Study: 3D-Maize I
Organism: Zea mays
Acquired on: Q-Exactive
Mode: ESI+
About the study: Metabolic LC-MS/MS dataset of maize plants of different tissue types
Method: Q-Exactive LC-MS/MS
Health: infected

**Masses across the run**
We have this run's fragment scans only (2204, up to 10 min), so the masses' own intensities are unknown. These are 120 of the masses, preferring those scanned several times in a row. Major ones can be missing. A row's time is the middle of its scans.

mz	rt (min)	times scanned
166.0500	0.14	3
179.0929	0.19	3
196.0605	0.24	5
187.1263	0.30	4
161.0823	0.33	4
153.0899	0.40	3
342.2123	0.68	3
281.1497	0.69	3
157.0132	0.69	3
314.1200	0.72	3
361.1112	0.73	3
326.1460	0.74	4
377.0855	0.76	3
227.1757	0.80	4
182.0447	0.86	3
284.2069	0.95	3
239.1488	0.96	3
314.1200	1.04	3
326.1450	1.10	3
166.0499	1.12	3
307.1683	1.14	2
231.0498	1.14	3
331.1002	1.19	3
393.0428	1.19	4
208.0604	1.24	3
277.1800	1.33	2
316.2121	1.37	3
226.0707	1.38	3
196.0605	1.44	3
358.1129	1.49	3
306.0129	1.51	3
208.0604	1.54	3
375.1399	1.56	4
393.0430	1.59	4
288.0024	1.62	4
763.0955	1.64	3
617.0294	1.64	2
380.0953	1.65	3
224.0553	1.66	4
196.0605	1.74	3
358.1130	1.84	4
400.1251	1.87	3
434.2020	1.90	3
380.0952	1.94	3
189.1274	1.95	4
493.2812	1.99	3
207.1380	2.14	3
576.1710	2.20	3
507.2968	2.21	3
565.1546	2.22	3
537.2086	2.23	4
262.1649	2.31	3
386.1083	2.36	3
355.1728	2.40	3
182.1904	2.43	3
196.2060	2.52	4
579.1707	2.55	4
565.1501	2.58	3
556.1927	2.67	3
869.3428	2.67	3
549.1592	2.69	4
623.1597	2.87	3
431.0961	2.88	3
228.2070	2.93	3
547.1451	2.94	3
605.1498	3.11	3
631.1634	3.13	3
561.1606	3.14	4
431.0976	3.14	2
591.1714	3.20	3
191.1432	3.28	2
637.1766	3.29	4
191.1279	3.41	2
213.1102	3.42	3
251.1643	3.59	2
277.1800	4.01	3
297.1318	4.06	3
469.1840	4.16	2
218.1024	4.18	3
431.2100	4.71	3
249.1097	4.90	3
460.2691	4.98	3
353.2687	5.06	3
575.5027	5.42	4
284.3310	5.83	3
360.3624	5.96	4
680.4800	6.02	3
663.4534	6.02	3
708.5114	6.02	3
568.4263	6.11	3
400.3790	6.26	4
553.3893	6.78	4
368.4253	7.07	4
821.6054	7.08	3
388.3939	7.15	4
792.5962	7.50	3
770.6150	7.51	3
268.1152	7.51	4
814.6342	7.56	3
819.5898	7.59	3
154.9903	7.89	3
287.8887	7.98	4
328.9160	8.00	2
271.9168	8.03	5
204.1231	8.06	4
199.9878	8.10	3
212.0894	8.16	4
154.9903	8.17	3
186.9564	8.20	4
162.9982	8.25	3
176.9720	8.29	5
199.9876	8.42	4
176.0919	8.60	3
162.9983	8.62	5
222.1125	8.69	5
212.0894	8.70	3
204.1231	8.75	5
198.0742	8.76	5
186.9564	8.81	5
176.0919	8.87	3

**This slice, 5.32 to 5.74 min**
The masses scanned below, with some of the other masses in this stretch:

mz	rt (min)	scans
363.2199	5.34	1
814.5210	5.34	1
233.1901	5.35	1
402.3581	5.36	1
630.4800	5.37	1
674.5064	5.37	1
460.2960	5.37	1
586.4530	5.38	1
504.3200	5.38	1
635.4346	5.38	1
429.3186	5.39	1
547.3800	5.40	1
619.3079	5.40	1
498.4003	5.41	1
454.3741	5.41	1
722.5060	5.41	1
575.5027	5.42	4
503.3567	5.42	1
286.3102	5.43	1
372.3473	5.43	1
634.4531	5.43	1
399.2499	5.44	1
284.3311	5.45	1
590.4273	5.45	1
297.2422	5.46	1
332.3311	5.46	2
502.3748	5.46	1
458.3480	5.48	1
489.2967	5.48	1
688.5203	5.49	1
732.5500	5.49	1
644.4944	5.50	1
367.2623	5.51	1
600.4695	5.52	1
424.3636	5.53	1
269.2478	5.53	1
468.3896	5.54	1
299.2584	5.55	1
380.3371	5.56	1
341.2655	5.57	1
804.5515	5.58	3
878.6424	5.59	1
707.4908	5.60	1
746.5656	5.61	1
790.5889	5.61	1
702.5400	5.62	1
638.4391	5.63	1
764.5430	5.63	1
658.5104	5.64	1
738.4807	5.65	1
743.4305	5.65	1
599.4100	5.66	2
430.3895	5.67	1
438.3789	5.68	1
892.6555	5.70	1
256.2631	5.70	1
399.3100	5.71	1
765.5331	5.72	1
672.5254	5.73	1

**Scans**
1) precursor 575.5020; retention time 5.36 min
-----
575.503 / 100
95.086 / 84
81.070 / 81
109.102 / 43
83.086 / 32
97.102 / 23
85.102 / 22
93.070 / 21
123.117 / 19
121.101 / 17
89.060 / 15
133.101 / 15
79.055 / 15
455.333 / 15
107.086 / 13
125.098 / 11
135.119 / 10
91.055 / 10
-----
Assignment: Best ion formula, uncertain: C37H67O4+. The call may need more than this one scan. (p = 0.60).
Assigned peaks: 575.503: precursor; 133.101: C10H13+; 123.117: C9H15+; 121.101: C9H13+; 109.102: C8H13+; 107.086: C8H11+; 97.102: C7H13+; 95.086: C7H11+; 93.070: C7H9+; 91.055: C7H7+; 85.102: C6H13+; 83.086: C6H11+; 81.070: C6H9+; 79.055: C6H7+

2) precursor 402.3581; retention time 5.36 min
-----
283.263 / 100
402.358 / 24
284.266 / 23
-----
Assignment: [M]+ of C23H48NO4; probably 2-hexadecanoyloxyethyl-bis(2-hydroxyethyl)-methylazanium, CCCCCCCCCCCCCCCC(=O)OCC[N+](C)(CCO)CCO or a near isomer. (p = 0.70).
Assigned peaks: 402.358: precursor; 283.263: C18H35O2+ (loss of C5H13NO2)

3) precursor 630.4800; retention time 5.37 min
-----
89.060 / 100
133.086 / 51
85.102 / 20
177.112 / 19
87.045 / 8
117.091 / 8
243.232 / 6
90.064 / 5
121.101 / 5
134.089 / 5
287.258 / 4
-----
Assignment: Tentatively CCCCCCCCCCCOCCOCCOCCOCCOCCOCCOCCOCCOCCOCCO or a related isomer (C31H64O11, [M+NH4]+). (p = 0.57). Likely class: Organooxygen compounds.
Assigned peaks: 287.258: C17H35O3+; 243.232: C15H31O2+; 177.112: C8H17O4+; 133.086: C6H13O3+; 121.101: C9H13+; 117.091: C6H13O2+; 89.060: C4H9O2+; 87.045: C4H7O2+; 85.102: C6H13+

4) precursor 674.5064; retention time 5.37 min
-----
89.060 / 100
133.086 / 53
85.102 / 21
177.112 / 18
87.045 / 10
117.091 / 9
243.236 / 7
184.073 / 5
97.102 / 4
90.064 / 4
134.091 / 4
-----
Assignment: Tentatively CCCCCCCCCCCOCCOCCOCCOCCOCCOCCOCCOCCOCCOCCOCCO or a related isomer (C33H68O12, [M+NH4]+). (p = 0.62). Likely class: Organooxygen compounds.
Assigned peaks: 177.112: C8H17O4+; 133.086: C6H13O3+; 117.091: C6H13O2+; 97.102: C7H13+; 89.060: C4H9O2+; 87.045: C4H7O2+; 85.102: C6H13+

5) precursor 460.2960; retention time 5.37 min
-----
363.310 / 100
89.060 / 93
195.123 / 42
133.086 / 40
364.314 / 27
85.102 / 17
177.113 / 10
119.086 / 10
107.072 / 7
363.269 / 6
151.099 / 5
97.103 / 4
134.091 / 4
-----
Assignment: [M+NH4]+ of C20H42O8S; probably CCCCCCCCCCCCOCCOCCOCCOCCOS(=O)(=O)O or a near isomer. (p = 0.74). Likely class: Organic sulfuric acids and derivatives.
Assigned peaks: 363.310: C20H43O5+ (loss of H3NO3S); 195.123: C8H19O5+; 177.113: C8H17O4+; 133.086: C6H13O3+; 119.086: C9H11+; 89.060: C4H9O2+; 85.102: C6H13+

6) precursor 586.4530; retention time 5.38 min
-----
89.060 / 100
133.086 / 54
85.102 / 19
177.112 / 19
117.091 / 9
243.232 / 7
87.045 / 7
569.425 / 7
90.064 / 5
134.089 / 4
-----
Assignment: Tentatively CCCCCCCCCCCOCCOCCOCCOCCOCCOCCOCCOCCOCCO or a related isomer (C29H60O10, [M+NH4]+). (p = 0.60). Likely class: Organooxygen compounds.
Assigned peaks: 569.425: C29H61O10+ (loss of NH3); 243.232: C15H31O2+; 177.112: C8H17O4+; 133.086: C6H13O3+; 117.091: C6H13O2+; 89.060: C4H9O2+; 87.045: C4H7O2+; 85.102: C6H13+

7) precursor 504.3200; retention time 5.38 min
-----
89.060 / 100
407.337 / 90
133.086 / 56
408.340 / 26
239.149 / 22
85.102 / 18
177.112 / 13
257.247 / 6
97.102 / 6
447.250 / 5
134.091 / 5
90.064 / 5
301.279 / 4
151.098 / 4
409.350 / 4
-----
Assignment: [M+NH4]+ of C22H46O9S; probably C12-alkyl-5-ethoxy-sulfate, CCCCCCCCCCCCOCCOCCOCCOCCOCCOS(=O)(=O)O or a near isomer. (p = 0.73). Likely class: Organic sulfuric acids and derivatives.
Assigned peaks: 407.337: C22H47O6+ (loss of H3NO3S); 257.247: C16H33O2+; 239.149: C10H23O6+; 177.112: C8H17O4+; 133.086: C6H13O3+; 97.102: C7H13+; 89.060: C4H9O2+; 85.102: C6H13+

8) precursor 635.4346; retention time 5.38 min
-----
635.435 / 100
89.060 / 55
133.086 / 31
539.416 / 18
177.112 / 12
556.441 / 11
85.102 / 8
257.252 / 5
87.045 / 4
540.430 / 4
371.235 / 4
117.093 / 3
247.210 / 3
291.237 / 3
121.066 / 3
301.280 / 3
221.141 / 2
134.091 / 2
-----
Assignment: Appears at about the same time as scan 3, and together they fit one molecule, C31H64O11, as [M+NH4]+ there and [M+Na]+ here. Tentatively CCCCCCCCCCCOCCOCCOCCOCCOCCOCCOCCOCCOCCOCCO or a related isomer (C31H64O11, [M+Na]+). (p = 0.55). Likely class: Organooxygen compounds. Another ion of the same compound would help confirm this.
Assigned peaks: 635.435: precursor; 539.416: C28H59O9+ (loss of C3H5NaO2); 177.112: C8H17O4+; 133.086: C6H13O3+; 89.060: C4H9O2+; 85.102: C6H13+

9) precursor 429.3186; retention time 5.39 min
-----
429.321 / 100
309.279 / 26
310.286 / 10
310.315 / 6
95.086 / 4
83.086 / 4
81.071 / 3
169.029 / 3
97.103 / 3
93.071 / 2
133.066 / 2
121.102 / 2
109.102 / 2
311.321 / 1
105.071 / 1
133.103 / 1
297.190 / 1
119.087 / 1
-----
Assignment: Tentatively Laureth-5, CCCCCCCCCCCCOCCOCCOCCOCCOCCO or a related isomer (C22H46O6, [M+Na]+). Another ion of the same compound would help confirm this. (p = 0.57).
Assigned peaks: 429.321: precursor; 309.279: C20H37O2+; 121.102: C9H13+; 95.086: C7H11+; 83.086: C6H11+

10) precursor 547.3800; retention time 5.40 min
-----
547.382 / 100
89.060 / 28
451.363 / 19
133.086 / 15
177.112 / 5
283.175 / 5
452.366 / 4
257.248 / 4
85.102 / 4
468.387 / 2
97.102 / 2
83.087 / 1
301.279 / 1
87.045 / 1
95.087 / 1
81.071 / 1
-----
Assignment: Likely formula C27H56O9 ([M+Na]+, ion C27H56NaO9+). Another ion of the same compound would help confirm this. (p = 0.76).
Assigned peaks: 547.382: precursor; 451.363: C24H51O7+ (loss of C3H5NaO2); 283.175: C12H27O7+; 257.248: C16H33O2+; 177.112: C8H17O4+; 133.086: C6H13O3+; 97.102: C7H13+; 89.060: C4H9O2+; 85.102: C6H13+

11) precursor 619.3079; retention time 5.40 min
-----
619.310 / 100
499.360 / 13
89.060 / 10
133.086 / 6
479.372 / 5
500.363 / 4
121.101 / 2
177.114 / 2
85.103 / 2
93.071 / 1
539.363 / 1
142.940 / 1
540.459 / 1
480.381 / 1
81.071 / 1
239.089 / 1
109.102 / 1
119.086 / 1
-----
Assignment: Low-mass fragments fit 121.101 C9H13+, 119.086 C9H11+, 89.060 C4H9O2+. Commonly read as 89.060 (polyethylene glycol unit), though other structures fit.

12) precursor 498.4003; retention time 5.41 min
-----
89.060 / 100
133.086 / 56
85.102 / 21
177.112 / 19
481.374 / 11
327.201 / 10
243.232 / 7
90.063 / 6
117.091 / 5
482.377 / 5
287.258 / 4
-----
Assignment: Tentatively CCCCCCCCCCCOCCOCCOCCOCCOCCOCCOCCO or a related isomer (C25H52O8, [M+NH4]+). (p = 0.56). Likely class: Organooxygen compounds.
Assigned peaks: 481.374: C25H53O8+ (loss of NH3); 327.201: C14H31O8+ (loss of C11H25N); 243.232: C15H31O2+; 177.112: C8H17O4+; 133.086: C6H13O3+; 117.091: C6H13O2+; 89.060: C4H9O2+; 85.102: C6H13+

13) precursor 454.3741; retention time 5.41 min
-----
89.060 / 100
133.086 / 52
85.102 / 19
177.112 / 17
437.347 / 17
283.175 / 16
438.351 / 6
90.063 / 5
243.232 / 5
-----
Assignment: Tentatively CCCCCCCCCCCOCCOCCOCCOCCOCCOCCO or a related isomer (C23H48O7, [M+NH4]+). (p = 0.66). Likely class: Organooxygen compounds.
Assigned peaks: 437.347: C23H49O7+ (loss of NH3); 283.175: C12H27O7+ (loss of C11H25N); 243.232: C15H31O2+; 177.112: C8H17O4+; 133.086: C6H13O3+; 89.060: C4H9O2+; 85.102: C6H13+

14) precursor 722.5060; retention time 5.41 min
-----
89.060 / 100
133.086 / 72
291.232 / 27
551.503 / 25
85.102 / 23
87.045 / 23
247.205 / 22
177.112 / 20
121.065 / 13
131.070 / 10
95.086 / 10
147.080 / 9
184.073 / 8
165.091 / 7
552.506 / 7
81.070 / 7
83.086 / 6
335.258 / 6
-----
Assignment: Tentatively CCCCCCCCCc1ccc(OCCOCCOCCOCCOCCOCCOCCOCCOCCOCCOCCO)cc1 or a related isomer (C37H68O12, [M+NH4]+). (p = 0.52). Likely class: Phenol ethers.
Structure candidates for C37H68O12 [M+NH4]+, most likely first: CCCCCCCCCc1ccc(OCCOCCOCCOCCOCCOCCOCCOCCOCCOCCOCCO)cc1, p=0.34; CCCCCCC(C)(C)c1ccc(OCCOCCOCCOCCOCCOCCOCCOCCOCCOCCOCCO)cc1, p=0.09; CCC(C)CCC(CC)c1ccc(OCCOCCOCCOCCOCCOCCOCCOCCOCCOCCOCCO)cc1, p=0.04; none of these, p=0.53
Assigned peaks: 551.503: C35H67O4+ (loss of C2H5NO8); 335.258: C21H35O3+; 291.232: C19H31O2+; 247.205: C17H27O+; 177.112: C8H17O4+; 165.091: C10H13O2+; 147.080: C10H11O+; 133.086: C6H13O3+; 131.070: C6H11O3+; 121.065: C8H9O+; 95.086: C7H11+; 89.060: C4H9O2+; 87.045: C4H7O2+; 85.102: C6H13+; 83.086: C6H11+; 81.070: C6H9+

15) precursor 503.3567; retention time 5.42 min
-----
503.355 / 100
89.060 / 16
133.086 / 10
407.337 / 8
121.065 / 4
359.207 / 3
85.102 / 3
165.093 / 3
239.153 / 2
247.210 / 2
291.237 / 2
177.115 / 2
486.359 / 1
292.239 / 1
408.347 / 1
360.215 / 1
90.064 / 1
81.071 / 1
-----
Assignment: Elutes with scan 12, and the two masses fit one molecule, C25H52O8, as [M+NH4]+ there and [M+Na]+ here. Tentatively CCCCCCCCCCCOCCOCCOCCOCCOCCOCCOCCO or a related isomer (C25H52O8, [M+Na]+). (p = 0.50). Likely class: Organooxygen compounds. Another ion of the same compound would help confirm this.
Assigned peaks: 503.355: precursor; 407.337: C22H47O6+ (loss of C3H5NaO2); 133.086: C6H13O3+; 121.065: C8H9O+; 89.060: C4H9O2+; 85.102: C6H13+

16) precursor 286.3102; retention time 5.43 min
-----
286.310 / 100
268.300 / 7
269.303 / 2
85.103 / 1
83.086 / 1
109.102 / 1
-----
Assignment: Tentatively 1-aminooctadecan-4-ol, CCCCCCCCCCCCCCC(O)CCCN or a related isomer (C18H39NO, [M+H]+). (p = 0.53).
Assigned peaks: 286.310: precursor; 268.300: C18H38N+ (loss of H2O); 109.102: C8H13+; 83.086: C6H11+

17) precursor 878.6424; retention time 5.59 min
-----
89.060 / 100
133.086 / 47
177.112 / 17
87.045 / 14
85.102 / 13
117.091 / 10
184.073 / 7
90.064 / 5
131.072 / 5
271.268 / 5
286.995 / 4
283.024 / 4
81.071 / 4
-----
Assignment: Likely formula C43H88O16 ([M+NH4]+, ion C43H92NO16+). (p = 0.70).
Structure candidates for C43H88O16 [M+NH4]+, most likely first: CCCCCCCCCCCCCOCCOCCOCCOCCOCCOCCOCCOCCOCCOCCOCCOCCOCCOCCOCCO, p=0.36; CC(C)CCCCCCCCCCOCCOCCOCCOCCOCCOCCOCCOCCOCCOCCOCCOCCOCCOCCOCCO, p=0.07; none of these, p=0.57
Assigned peaks: 177.112: C8H17O4+; 133.086: C6H13O3+; 117.091: C6H13O2+; 89.060: C4H9O2+; 87.045: C4H7O2+; 85.102: C6H13+

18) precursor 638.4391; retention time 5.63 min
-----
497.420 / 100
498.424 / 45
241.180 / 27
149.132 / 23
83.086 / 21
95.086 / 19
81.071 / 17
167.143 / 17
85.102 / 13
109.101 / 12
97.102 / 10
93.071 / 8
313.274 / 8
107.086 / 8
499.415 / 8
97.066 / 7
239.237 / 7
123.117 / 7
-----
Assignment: Ion formula C32H65NO9P+; adduct and structure open. (p = 1.00). Likely class: Glycerophospholipids.
Assigned peaks: 497.420: C30H57O5+ (loss of C2H8NO4P); 313.274: C19H37O3+; 241.180: C14H25O3+; 239.237: C16H31O+; 167.143: C11H19O+; 149.132: C11H17+; 123.117: C9H15+; 109.101: C8H13+; 107.086: C8H11+; 97.102: C7H13+; 95.086: C7H11+; 85.102: C6H13+; 83.086: C6H11+; 81.071: C6H9+

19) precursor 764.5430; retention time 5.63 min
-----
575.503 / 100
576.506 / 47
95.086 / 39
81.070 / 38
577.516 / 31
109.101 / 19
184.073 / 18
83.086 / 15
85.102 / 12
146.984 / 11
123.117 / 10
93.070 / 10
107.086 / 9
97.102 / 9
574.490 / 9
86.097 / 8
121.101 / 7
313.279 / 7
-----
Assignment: Low-mass fragments fit 123.117 C9H15+, 121.101 C9H13+, 109.101 C8H13+, 107.086 C8H11+, 97.102 C7H13+, 95.086 C7H11+, 93.070 C7H9+, 86.097 C5H12N+, 85.102 C6H13+, 83.086 C6H11+, 81.070 C6H9+.

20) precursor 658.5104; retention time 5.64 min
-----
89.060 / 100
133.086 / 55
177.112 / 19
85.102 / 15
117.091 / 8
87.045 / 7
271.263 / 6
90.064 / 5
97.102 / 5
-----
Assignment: Tentatively C13-Alcohol-10-ethoxylate, CCCCCCCCCCCCCOCCOCCOCCOCCOCCOCCOCCOCCOCCOCCO or a related isomer (C33H68O11, [M+NH4]+). (p = 0.52). Likely class: Organooxygen compounds.
Structure candidates for C33H68O11 [M+NH4]+, most likely first: C13-Alcohol-10-ethoxylate, CCCCCCCCCCCCCOCCOCCOCCOCCOCCOCCOCCOCCOCCOCCO, p=0.41; CC(C)CCCCCCCCCCOCCOCCOCCOCCOCCOCCOCCOCCOCCOCCO, p=0.05; none of these, p=0.54
Assigned peaks: 271.263: C17H35O2+; 177.112: C8H17O4+; 133.086: C6H13O3+; 117.091: C6H13O2+; 97.102: C7H13+; 89.060: C4H9O2+; 87.045: C4H7O2+; 85.102: C6H13+

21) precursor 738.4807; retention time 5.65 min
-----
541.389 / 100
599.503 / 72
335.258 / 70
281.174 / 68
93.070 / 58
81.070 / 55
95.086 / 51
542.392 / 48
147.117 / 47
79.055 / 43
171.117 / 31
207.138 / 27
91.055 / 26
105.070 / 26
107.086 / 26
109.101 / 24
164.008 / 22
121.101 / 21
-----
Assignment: Best ion formula, uncertain: C40H68NO11+. Another ion of the same compound would help confirm this. (p = 0.61).
Assigned peaks: 541.389: C34H53O5+ (loss of C6H15NO6); 335.258: C21H35O3+; 281.174: C16H25O4+; 207.138: C13H19O2+; 171.117: C13H15+; 147.117: C11H15+; 121.101: C9H13+; 109.101: C8H13+; 107.086: C8H11+; 105.070: C8H9+; 95.086: C7H11+; 93.070: C7H9+; 91.055: C7H7+; 81.070: C6H9+; 79.055: C6H7+

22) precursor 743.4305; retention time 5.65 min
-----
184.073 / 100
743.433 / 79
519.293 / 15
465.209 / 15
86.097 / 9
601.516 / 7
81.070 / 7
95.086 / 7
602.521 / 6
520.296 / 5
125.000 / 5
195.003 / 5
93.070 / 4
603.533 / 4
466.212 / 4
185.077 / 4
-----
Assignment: Low-mass fragments fit 95.086 C7H11+, 86.097 C5H12N+, 81.070 C6H9+.

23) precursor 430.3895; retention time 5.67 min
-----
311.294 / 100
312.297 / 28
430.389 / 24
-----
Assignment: Tentatively bis(2-hydroxyethyl)-methyl-(2-octadecanoyloxyethyl)azanium, CCCCCCCCCCCCCCCCCC(=O)OCC[N+](C)(CCO)CCO or a related isomer (C25H52NO4, [M]+). (p = 0.62).
Assigned peaks: 430.389: precursor; 311.294: C20H39O2+ (loss of C5H13NO2)

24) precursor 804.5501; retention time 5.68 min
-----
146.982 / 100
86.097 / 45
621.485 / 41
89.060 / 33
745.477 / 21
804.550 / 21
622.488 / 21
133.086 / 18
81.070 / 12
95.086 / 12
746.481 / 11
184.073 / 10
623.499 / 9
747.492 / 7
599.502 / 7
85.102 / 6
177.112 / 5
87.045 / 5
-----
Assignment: Best ion formula, uncertain: C44H80NNaO8P+. (p = 0.78).
Assigned peaks: 804.550: precursor; 747.492: C41H73NaO8P+ (loss of C3H7N); 745.477: C41H71NaO8P+ (loss of C3H9N); 146.982: C2H5NaO4P+; 95.086: C7H11+; 87.045: C4H7O2+; 86.097: C5H12N+; 85.102: C6H13+; 81.070: C6H9+

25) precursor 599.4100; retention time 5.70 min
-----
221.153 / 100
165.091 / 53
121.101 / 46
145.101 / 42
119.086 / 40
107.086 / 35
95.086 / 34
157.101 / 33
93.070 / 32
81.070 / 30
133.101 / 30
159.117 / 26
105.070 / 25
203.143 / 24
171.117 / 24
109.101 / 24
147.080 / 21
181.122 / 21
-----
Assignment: Best ion formula, uncertain: C40H55O4+. (p = 0.72).
Assigned peaks: 221.153: C14H21O2+; 203.143: C14H19O+; 181.122: C11H17O2+; 171.117: C13H15+; 165.091: C10H13O2+; 159.117: C12H15+; 157.101: C12H13+; 147.080: C10H11O+; 145.101: C11H13+; 133.101: C10H13+; 121.101: C9H13+; 119.086: C9H11+; 109.101: C8H13+; 107.086: C8H11+; 105.070: C8H9+; 95.086: C7H11+; 93.070: C7H9+; 81.070: C6H9+

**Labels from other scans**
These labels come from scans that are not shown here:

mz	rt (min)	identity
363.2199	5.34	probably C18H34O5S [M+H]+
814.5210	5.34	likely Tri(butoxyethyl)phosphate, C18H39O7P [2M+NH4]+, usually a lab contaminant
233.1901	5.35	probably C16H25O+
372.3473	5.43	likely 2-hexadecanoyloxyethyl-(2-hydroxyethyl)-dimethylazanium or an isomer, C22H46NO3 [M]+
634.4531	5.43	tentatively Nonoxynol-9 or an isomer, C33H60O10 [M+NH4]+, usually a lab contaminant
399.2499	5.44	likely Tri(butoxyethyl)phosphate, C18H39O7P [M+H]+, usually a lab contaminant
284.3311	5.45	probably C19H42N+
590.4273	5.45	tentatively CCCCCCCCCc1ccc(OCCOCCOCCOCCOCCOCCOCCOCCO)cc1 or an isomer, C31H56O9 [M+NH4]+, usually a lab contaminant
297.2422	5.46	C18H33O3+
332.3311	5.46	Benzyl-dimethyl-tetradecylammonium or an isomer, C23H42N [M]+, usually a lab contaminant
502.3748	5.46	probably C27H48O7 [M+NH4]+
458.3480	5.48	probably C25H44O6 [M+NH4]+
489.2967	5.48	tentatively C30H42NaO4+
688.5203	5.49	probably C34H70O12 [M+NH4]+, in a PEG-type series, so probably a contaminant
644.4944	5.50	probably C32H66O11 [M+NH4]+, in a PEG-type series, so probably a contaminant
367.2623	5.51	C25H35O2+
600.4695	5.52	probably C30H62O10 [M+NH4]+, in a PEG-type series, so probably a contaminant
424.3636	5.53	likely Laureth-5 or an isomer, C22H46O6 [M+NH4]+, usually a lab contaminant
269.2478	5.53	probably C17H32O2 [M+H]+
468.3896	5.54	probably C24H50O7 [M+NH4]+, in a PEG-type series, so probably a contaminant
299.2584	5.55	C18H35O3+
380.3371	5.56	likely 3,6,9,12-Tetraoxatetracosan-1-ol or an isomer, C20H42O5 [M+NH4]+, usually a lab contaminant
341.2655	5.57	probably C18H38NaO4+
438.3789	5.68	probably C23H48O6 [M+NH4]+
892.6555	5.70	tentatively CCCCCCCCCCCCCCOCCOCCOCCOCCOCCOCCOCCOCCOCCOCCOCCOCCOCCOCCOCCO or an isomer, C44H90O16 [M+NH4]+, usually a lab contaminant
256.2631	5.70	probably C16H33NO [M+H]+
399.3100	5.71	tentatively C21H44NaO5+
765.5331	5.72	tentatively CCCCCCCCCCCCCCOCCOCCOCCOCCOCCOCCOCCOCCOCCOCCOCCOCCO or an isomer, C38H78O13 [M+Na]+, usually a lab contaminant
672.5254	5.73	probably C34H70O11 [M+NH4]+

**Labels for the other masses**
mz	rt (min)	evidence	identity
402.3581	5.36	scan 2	likely 2-hexadecanoyloxyethyl-bis(2-hydroxyethyl)-methylazanium or an isomer, C23H48NO4 [M]+, usually a lab contaminant
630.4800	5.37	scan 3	tentatively CCCCCCCCCCCOCCOCCOCCOCCOCCOCCOCCOCCOCCOCCO or an isomer, C31H64O11 [M+NH4]+, usually a lab contaminant
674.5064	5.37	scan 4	tentatively CCCCCCCCCCCOCCOCCOCCOCCOCCOCCOCCOCCOCCOCCOCCO or an isomer, C33H68O12 [M+NH4]+, usually a lab contaminant
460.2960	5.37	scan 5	likely CCCCCCCCCCCCOCCOCCOCCOCCOS(=O)(=O)O or an isomer, C20H42O8S [M+NH4]+, usually a lab contaminant
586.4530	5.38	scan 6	tentatively CCCCCCCCCCCOCCOCCOCCOCCOCCOCCOCCOCCOCCO or an isomer, C29H60O10 [M+NH4]+, usually a lab contaminant
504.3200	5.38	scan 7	likely C12-alkyl-5-ethoxy-sulfate or an isomer, C22H46O9S [M+NH4]+, usually a lab contaminant
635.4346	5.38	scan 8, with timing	probably [M+Na]+ of the molecule that gives 630.4800 (tentatively CCCCCCCCCCCOCCOCCOCCOCCOCCOCCOCCOCCOCCOCCO or an isomer), usually a lab contaminant
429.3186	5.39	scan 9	tentatively Laureth-5 or an isomer, C22H46O6 [M+Na]+, usually a lab contaminant
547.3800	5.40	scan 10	probably C27H56O9 [M+Na]+
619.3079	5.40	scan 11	unlabelled
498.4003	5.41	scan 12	tentatively CCCCCCCCCCCOCCOCCOCCOCCOCCOCCOCCO or an isomer, C25H52O8 [M+NH4]+, usually a lab contaminant
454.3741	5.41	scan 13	tentatively CCCCCCCCCCCOCCOCCOCCOCCOCCOCCO or an isomer, C23H48O7 [M+NH4]+, usually a lab contaminant
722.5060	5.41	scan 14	tentatively CCCCCCCCCc1ccc(OCCOCCOCCOCCOCCOCCOCCOCCOCCOCCOCCO)cc1 or an isomer, C37H68O12 [M+NH4]+, usually a lab contaminant
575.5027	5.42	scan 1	tentatively C37H67O4+
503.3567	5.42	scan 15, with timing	probably [M+Na]+ of the molecule that gives 498.4003 (tentatively CCCCCCCCCCCOCCOCCOCCOCCOCCOCCOCCO or an isomer), usually a lab contaminant
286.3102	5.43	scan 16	tentatively 1-aminooctadecan-4-ol or an isomer, C18H39NO [M+H]+
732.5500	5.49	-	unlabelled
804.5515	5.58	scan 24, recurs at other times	tentatively C44H80NNaO8P+ (perhaps background, or a peak's tail)
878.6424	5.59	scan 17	probably C43H88O16 [M+NH4]+
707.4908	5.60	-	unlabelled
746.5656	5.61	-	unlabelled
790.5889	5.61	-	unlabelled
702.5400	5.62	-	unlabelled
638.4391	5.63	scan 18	C32H65NO9P+
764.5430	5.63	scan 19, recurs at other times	unlabelled (perhaps background, or a peak's tail)
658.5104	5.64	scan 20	tentatively C13-Alcohol-10-ethoxylate or an isomer, C33H68O11 [M+NH4]+, usually a lab contaminant
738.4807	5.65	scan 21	tentatively C40H68NO11+
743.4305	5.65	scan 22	unlabelled
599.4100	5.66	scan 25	tentatively C40H55O4+
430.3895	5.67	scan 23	tentatively bis(2-hydroxyethyl)-methyl-(2-octadecanoyloxyethyl)azanium or an isomer, C25H52NO4 [M]+, usually a lab contaminant

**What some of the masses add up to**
- At 5.37 min, 2 masses probably come from one molecule, tentatively CCCCCCCCCCCOCCOCCOCCOCCOCCOCCOCCOCCOCCOCCO or an isomer (C31H64O11), usually a lab contaminant: 630.4800 [M+NH4]+ and 635.4346 [M+Na]+.
- At 5.41 min, 2 masses probably come from one molecule, tentatively CCCCCCCCCCCOCCOCCOCCOCCOCCOCCOCCO or an isomer (C25H52O8), usually a lab contaminant: 498.4003 [M+NH4]+ and 503.3567 [M+Na]+.